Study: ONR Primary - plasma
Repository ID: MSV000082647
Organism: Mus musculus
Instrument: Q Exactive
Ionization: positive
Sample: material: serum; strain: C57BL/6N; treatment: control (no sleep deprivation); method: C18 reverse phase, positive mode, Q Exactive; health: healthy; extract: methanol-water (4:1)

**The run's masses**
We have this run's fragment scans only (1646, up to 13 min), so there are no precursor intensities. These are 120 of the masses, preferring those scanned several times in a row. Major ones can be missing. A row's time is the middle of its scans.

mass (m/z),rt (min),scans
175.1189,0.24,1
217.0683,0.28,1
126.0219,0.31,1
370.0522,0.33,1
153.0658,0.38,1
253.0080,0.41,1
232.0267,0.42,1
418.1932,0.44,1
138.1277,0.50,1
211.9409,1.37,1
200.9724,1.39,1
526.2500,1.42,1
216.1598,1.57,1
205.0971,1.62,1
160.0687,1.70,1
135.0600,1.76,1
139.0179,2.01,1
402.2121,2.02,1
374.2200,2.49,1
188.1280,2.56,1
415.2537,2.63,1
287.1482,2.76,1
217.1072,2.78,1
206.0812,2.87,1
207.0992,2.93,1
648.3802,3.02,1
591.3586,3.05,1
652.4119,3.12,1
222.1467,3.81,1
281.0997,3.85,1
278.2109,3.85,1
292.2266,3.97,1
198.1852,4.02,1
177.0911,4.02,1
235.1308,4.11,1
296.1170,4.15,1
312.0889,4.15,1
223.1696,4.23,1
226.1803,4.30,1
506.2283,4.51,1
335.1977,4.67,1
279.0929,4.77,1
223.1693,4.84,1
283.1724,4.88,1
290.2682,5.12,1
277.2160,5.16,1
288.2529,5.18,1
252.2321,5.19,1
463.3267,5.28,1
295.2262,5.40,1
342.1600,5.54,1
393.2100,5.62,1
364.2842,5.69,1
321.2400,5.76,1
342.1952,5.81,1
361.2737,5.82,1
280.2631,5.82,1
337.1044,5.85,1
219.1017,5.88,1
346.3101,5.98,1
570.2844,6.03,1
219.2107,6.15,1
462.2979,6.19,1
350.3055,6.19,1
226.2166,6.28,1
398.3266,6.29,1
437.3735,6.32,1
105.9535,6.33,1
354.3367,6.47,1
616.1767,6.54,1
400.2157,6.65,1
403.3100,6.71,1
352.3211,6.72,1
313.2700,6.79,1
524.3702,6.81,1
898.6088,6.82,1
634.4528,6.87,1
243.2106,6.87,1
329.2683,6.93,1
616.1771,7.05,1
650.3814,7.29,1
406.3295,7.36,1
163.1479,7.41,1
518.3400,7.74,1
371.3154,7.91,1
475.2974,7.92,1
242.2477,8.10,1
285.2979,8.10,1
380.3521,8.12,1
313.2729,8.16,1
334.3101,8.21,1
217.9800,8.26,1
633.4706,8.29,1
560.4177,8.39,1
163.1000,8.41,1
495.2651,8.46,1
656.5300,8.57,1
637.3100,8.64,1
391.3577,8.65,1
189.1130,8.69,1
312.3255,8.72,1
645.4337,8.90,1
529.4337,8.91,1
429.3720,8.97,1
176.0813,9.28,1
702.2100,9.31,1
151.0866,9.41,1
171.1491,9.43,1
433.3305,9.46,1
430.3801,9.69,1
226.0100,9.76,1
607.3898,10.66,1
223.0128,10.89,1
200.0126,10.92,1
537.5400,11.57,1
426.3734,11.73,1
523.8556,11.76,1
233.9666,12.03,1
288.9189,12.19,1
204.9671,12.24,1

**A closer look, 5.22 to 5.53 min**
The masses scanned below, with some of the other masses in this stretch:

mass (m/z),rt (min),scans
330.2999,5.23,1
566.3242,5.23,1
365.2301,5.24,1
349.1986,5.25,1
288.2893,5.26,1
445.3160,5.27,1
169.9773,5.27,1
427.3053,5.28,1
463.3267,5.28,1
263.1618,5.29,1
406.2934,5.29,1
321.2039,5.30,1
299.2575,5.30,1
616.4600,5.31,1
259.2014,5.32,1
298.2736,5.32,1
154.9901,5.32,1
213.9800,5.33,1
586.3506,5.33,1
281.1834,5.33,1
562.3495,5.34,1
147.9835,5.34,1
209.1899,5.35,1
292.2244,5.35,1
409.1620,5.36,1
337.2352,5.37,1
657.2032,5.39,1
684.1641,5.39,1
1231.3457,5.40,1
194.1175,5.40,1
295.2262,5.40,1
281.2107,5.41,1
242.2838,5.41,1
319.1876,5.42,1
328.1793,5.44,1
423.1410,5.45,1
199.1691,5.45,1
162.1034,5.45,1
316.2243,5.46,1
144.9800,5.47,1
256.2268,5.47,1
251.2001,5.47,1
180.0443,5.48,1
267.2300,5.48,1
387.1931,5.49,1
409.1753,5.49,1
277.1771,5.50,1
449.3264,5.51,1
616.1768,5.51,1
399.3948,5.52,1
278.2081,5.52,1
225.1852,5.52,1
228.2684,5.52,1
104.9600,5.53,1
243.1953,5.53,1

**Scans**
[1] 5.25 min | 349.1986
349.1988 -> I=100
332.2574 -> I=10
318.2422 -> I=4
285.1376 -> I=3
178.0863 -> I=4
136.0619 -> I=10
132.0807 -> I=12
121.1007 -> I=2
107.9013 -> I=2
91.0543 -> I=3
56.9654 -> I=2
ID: Tentative composition C18H30NaO5+. Another ion of the same compound would help confirm this.

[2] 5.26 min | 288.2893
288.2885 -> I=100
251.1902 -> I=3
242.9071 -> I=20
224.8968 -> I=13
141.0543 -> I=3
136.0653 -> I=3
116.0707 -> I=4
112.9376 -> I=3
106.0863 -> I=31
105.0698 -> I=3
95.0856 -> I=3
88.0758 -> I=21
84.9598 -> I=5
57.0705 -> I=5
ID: Composition C17H38NO2+; not identified further. Estimated probability 0.96.
Peak formulas, by exact mass:
288.2885 C17H38NO2+ (precursor)
95.0856 C7H11+
57.0705 C4H9+

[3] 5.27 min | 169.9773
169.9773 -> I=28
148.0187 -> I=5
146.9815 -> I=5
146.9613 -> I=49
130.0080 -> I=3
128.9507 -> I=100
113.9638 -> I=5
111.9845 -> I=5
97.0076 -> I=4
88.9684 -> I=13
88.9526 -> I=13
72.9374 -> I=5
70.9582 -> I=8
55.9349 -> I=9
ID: Reads as inorganic or metal-containing ion. Estimated probability 0.80.

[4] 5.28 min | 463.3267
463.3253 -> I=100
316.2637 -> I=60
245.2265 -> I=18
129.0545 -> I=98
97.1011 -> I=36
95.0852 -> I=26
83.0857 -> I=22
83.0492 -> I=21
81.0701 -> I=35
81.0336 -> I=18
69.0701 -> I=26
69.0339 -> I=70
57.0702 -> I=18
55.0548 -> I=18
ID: Ion C24H47O8+, likely [M+H]+ of C24H46O8; structure open. This scan alone may not settle the call. Estimated probability 0.73.
Peak formulas, by exact mass:
463.3253 C24H47O8+ (precursor)
245.2265 C18H29+
129.0545 C6H9O3+
97.1011 C7H13+
95.0852 C7H11+
83.0857 C6H11+
83.0492 C5H7O+
81.0701 C6H9+
81.0336 C5H5O+
69.0701 C5H9+
69.0339 C4H5O+
57.0702 C4H9+
55.0548 C4H7+
Candidates for C24H46O8 [M+H]+, with the chance of each:
CCCCCCCCC1OC1CCCCCCCC(=O)OCC(O)C(O)C(O)C(O)CO (0.07)
CCCCCCCCC(O)C(O)CCCCCCCC(=O)OCC(O)C1OCC(O)C1O (in silico) (0.06)
other (0.87)

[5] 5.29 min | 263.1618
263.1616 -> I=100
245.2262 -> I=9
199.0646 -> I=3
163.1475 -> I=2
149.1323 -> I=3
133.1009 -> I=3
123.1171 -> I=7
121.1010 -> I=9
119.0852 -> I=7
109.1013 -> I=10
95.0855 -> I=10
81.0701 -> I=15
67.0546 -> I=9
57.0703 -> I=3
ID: Tentative composition C14H24NaO3+. Estimated probability 0.72.
Peak formulas, by exact mass:
263.1616 C14H24NaO3+ (precursor)
163.1475 C12H19+
149.1323 C11H17+
133.1009 C10H13+
123.1171 C9H15+
121.1010 C9H13+
119.0852 C9H11+
109.1013 C8H13+
95.0855 C7H11+
81.0701 C6H9+
67.0546 C5H7+
57.0703 C4H9+

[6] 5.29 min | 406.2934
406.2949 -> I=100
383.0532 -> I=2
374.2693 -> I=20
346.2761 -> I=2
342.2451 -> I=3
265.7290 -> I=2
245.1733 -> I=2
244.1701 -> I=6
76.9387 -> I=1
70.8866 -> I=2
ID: Tentative composition C24H40NO4+. This scan alone may not settle the call. Estimated probability 0.87.
Peak formulas, by exact mass:
406.2949 C24H40NO4+ (precursor)
374.2693 C23H36NO3+
244.1701 C16H22NO+
Candidates for C24H39NO4 [M+H]+, with the chance of each:
COC1(C)CCCC2(C)CC3OC(=O)C(CNCCC4=CCCCC4)C3CC21O (0.09)
4-[(16-methoxy-16-oxohexadecyl)amino]benzoic acid, COC(=O)CCCCCCCCCCCCCCCNc1ccc(C(=O)O)cc1 (0.04)
other (0.87)

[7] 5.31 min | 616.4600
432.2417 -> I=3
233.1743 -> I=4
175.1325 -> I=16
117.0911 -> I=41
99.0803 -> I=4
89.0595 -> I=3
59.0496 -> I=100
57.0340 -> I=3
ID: [M+NH4]+ of C30H62O11, probably PPG (10), CC(O)COC(C)COC(C)COC(C)COC(C)COC(C)COC(C)COC(C)COC(C)COC(C)CO. Estimated probability 0.81. Likely class: Organooxygen compounds.
Peak formulas, by exact mass:
175.1325 C9H19O3+
117.0911 C6H13O2+
99.0803 C6H11O+
59.0496 C3H7O+
Candidates for C30H62O11 [M+NH4]+, with the chance of each:
PPG (10), CC(O)COC(C)COC(C)COC(C)COC(C)COC(C)COC(C)COC(C)COC(C)COC(C)CO (0.81)
CC(O)COC(C)COC(C)COC(C)COC(C)COCC(C)OCC(C)OCC(C)OCC(C)OCC(C)O (0.06)
other (0.13)

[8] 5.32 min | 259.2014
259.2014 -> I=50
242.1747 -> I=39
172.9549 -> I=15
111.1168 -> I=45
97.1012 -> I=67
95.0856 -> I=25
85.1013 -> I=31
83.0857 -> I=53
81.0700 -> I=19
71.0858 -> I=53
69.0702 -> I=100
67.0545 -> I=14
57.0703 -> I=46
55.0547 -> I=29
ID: Composition C13H27N2O3+; not identified further. Estimated probability 0.94.
Peak formulas, by exact mass:
259.2014 C13H27N2O3+ (precursor)
242.1747 C13H24NO3+
111.1168 C8H15+
97.1012 C7H13+
95.0856 C7H11+
85.1013 C6H13+
83.0857 C6H11+
81.0700 C6H9+
71.0858 C5H11+
69.0702 C5H9+
67.0545 C5H7+
57.0703 C4H9+
55.0547 C4H7+

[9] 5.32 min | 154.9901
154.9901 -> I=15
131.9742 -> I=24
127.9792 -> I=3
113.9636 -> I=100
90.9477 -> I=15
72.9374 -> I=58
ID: Reads as inorganic or metal-containing ion. Estimated probability 0.80.

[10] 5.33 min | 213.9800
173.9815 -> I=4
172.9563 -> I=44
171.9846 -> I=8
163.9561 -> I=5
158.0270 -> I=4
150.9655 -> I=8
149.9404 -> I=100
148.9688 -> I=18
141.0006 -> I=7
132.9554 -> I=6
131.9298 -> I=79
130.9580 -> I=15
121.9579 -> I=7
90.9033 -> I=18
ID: Reads as inorganic or metal-containing ion. Estimated probability 0.80.

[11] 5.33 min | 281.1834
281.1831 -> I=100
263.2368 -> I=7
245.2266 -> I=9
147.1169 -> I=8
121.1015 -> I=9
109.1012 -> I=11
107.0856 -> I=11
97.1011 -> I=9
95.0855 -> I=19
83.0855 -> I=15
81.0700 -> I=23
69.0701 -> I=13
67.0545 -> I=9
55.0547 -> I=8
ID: Composition C13H26N2NaO3+; not identified further. Another ion of the same compound would help confirm this. Estimated probability 0.93.
Peak formulas, by exact mass:
281.1831 C13H26N2NaO3+ (precursor)
147.1169 C11H15+
121.1015 C9H13+
109.1012 C8H13+
107.0856 C8H11+
97.1011 C7H13+
95.0855 C7H11+
83.0855 C6H11+
81.0700 C6H9+
69.0701 C5H9+
67.0545 C5H7+
55.0547 C4H7+

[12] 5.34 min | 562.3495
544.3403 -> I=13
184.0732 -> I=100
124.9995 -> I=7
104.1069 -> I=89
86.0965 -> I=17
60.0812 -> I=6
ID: Likely the lipid PC 20:2 (C28H52NO8P, [M+H]+). Estimated probability 0.83.
Peak formulas, by exact mass:
544.3403 C28H51NO7P+
184.0732 C5H15NO4P+
124.9995 C2H6O4P+
104.1069 C5H14NO+
86.0965 C5H12N+
60.0812 C3H10N+

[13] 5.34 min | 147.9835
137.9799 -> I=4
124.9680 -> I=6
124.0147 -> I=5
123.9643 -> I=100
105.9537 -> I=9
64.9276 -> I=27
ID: Reads as inorganic or metal-containing ion. Estimated probability 0.80.

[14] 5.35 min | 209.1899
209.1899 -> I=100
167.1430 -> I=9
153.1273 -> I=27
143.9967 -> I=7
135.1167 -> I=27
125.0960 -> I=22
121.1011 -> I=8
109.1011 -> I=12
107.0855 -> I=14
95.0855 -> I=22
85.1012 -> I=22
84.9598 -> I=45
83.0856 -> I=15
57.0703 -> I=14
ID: Composition C14H25O+; not identified further. Estimated probability 1.00.
Peak formulas, by exact mass:
209.1899 C14H25O+ (precursor)
167.1430 C11H19O+
153.1273 C10H17O+
135.1167 C10H15+
125.0960 C8H13O+
121.1011 C9H13+
109.1011 C8H13+
107.0855 C8H11+
95.0855 C7H11+
85.1012 C6H13+
83.0856 C6H11+
57.0703 C4H9+
Candidates for C14H26O2 [M+H-H2O]+, with the chance of each:
2,4,7,9-Tetramethyl-5-decyne-4,7-diol, CC(C)CC(C)(O)C#CC(C)(O)CC(C)C (0.28)
other (0.72)

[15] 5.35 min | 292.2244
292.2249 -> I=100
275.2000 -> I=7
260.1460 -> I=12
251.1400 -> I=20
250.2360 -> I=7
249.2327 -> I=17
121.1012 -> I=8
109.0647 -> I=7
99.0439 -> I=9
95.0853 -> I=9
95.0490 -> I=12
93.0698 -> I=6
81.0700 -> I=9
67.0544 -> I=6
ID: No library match. Formula: undetermined. Fragments with one fitting formula: 99.0439 C5H7O2+, 95.0853 C7H11+, 81.0700 C6H9+, 67.0544 C5H7+.

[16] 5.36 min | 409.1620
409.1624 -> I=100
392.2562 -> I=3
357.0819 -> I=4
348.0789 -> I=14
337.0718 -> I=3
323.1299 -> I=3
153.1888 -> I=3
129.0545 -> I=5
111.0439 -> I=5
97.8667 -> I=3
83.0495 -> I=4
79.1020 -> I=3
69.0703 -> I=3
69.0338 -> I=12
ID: Tentative composition C22H26NaO6+.

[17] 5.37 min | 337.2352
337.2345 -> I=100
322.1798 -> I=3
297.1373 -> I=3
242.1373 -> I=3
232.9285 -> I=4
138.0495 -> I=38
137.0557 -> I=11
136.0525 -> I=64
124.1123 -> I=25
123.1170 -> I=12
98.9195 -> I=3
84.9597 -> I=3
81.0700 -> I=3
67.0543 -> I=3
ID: Tentative composition C18H34NaO4+. This scan alone may not settle the call.

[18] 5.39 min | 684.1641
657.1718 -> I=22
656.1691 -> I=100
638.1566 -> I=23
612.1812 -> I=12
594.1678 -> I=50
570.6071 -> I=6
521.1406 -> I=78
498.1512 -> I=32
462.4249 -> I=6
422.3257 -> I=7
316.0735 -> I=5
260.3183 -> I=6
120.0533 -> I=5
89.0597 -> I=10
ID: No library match. Formula: undetermined. Precursor loses CO to 656.1691. Fragments with one fitting formula: 89.0597 C4H9O2+.

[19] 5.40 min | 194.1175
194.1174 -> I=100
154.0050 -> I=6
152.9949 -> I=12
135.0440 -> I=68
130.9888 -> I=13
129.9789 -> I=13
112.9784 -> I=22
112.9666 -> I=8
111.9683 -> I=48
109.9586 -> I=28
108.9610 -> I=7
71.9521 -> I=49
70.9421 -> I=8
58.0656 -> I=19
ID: Ion C11H16NO2+, likely [M]+ of C11H16NO2; structure open.

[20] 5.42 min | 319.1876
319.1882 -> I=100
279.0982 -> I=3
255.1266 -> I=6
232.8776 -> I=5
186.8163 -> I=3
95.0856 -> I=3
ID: Tentative composition C17H28NaO4+. Another ion of the same compound would help confirm this.

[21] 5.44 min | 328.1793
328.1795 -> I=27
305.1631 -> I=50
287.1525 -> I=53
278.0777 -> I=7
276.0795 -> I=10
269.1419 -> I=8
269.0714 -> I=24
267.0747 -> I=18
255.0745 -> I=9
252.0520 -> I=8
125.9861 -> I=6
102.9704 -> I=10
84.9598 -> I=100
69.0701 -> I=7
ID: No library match. Formula: undetermined. Fragments with one fitting formula: 69.0701 C5H9+.

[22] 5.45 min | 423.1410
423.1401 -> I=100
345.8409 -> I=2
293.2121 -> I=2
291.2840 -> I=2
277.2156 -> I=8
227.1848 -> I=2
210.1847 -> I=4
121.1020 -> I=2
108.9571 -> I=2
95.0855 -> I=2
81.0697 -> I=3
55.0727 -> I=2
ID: Composition C22H24NaO7+; not identified further. Another ion of the same compound would help confirm this.

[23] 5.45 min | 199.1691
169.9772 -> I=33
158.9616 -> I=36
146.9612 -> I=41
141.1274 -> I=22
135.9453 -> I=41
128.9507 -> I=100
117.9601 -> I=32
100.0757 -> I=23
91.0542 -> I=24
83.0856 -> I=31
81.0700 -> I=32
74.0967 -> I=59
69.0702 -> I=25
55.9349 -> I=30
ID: Ion C12H23O2+, likely [M+H]+ of C12H22O2; structure open. Some main peaks are unassigned, so the spectrum may be mixed.

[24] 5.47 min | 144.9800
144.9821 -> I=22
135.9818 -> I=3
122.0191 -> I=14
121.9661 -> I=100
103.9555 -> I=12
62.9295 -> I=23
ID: Reads as inorganic or metal-containing ion. Estimated probability 0.80.

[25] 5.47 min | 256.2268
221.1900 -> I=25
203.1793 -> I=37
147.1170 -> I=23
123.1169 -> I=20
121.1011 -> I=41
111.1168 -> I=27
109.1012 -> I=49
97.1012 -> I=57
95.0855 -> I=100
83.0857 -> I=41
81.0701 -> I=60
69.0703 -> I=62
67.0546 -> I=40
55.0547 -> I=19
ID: Ion C15H30NO2+, likely [M+NH4]+ of C15H26O2; structure open. Estimated probability 0.88.
Peak formulas, by exact mass:
221.1900 C15H25O+
203.1793 C15H23+
123.1169 C9H15+
121.1011 C9H13+
111.1168 C8H15+
109.1012 C8H13+
97.1012 C7H13+
95.0855 C7H11+
83.0857 C6H11+
81.0701 C6H9+
69.0703 C5H9+
67.0546 C5H7+
55.0547 C4H7+

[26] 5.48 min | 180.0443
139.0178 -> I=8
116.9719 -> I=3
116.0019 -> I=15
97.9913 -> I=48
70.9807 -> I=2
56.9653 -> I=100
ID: Reads as calcium adduct ion (CaC6H10N3O+). Estimated probability 0.94.

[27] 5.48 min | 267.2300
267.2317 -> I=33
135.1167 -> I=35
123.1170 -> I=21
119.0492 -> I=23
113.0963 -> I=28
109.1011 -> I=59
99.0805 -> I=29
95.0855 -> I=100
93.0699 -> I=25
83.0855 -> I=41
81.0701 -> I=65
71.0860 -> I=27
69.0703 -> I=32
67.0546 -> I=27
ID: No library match. Formula: undetermined. Fragments with one fitting formula: 135.1167 C10H15+, 109.1011 C8H13+, 99.0805 C6H11O+, 95.0855 C7H11+, 93.0699 C7H9+, 83.0855 C6H11+, 71.0860 C5H11+, 67.0546 C5H7+.

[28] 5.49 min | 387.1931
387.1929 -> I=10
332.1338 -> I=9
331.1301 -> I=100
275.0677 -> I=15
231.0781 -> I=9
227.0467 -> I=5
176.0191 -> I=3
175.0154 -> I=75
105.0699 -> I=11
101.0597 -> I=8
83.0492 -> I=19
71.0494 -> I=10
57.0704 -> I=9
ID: Tentative composition C21H27N2O5+. Estimated probability 0.75.
Peak formulas, by exact mass:
387.1929 C21H27N2O5+ (precursor)
331.1301 C17H19N2O5+
105.0699 C8H9+
101.0597 C5H9O2+
83.0492 C5H7O+
71.0494 C4H7O+
57.0704 C4H9+

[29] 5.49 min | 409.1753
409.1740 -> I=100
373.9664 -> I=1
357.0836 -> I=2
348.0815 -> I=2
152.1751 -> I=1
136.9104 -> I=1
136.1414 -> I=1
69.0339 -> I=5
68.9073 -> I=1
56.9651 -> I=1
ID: Tentative composition C21H26N2NaO5+. Another ion of the same compound would help confirm this.

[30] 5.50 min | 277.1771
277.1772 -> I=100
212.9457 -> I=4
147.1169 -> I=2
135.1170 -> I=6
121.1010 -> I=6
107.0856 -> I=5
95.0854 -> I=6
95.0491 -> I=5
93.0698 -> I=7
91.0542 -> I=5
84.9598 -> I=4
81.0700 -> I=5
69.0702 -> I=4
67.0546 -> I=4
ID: Tentative composition C15H26NaO3+. Estimated probability 0.72.
Peak formulas, by exact mass:
277.1772 C15H26NaO3+ (precursor)
147.1169 C11H15+
135.1170 C10H15+
121.1010 C9H13+
107.0856 C8H11+
95.0854 C7H11+
95.0491 C6H7O+
93.0698 C7H9+
91.0542 C7H7+
81.0700 C6H9+
69.0702 C5H9+
67.0546 C5H7+

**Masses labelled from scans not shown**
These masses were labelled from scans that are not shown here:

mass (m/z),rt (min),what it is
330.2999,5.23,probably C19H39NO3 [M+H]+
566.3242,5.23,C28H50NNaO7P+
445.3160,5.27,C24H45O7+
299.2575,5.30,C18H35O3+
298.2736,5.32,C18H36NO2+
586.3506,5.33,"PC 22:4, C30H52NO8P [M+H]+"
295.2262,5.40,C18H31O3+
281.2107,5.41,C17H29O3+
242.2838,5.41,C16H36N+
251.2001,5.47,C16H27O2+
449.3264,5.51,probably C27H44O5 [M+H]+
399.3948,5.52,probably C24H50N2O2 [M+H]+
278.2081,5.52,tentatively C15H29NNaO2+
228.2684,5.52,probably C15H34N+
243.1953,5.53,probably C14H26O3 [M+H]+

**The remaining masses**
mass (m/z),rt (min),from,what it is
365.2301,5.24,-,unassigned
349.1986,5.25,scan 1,tentatively C18H30NaO5+
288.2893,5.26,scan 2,C17H38NO2+
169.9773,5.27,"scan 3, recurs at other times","probably an inorganic or metal-containing ion (perhaps background, or a peak's tail)"
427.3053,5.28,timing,probably [M+H-2H2O]+ of the molecule that gives 463.3267 (C24H46O8)
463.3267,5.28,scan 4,probably C24H46O8 [M+H]+
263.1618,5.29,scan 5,tentatively C14H24NaO3+
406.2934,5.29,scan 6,tentatively C24H40NO4+
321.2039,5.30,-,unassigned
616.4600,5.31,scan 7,"likely PPG (10), C30H62O11 [M+NH4]+, usually a lab contaminant"
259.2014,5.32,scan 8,C13H27N2O3+
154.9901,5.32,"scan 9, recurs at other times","probably an inorganic or metal-containing ion (perhaps background, or a peak's tail)"
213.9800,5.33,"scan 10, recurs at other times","probably an inorganic or metal-containing ion (perhaps background, or a peak's tail)"
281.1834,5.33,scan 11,probably C13H26N2NaO3+
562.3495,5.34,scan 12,"likely PC 20:2, C28H52NO8P [M+H]+"
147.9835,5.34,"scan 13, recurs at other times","probably an inorganic or metal-containing ion (perhaps background, or a peak's tail)"
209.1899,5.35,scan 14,C14H25O+
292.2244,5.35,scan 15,unassigned
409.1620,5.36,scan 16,tentatively C22H26NaO6+
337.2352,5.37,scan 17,tentatively C18H34NaO4+
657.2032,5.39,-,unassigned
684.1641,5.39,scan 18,unassigned
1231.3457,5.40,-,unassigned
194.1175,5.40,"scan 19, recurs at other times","probably C11H16NO2 [M]+ (perhaps background, or a peak's tail)"
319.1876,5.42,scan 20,tentatively C17H28NaO4+
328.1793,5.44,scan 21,unassigned
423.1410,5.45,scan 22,probably C22H24NaO7+
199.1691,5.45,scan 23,probably C12H22O2 [M+H]+ (the spectrum may be mixed)
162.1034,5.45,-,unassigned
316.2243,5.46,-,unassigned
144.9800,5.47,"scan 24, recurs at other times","probably an inorganic or metal-containing ion (perhaps background, or a peak's tail)"
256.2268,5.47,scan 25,probably C15H26O2 [M+NH4]+
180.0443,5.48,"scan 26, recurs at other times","probably a calcium adduct ion (perhaps background, or a peak's tail)"
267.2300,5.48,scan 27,unassigned
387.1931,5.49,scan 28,tentatively C21H27N2O5+
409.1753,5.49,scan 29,tentatively C21H26N2NaO5+
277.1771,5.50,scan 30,tentatively C15H26NaO3+
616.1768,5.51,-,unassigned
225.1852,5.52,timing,probably [M+H-H2O]+ of the molecule that gives 243.1953 (C14H26O3)
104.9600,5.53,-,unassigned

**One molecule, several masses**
- At 5.28 min, 2 masses probably come from one molecule, C24H46O8: 463.3267 [M+H]+ and 427.3053 [M+H-2H2O]+.
- At 5.53 min, 2 masses probably come from one molecule, C14H26O3: 243.1953 [M+H]+ and 225.1852 [M+H-H2O]+.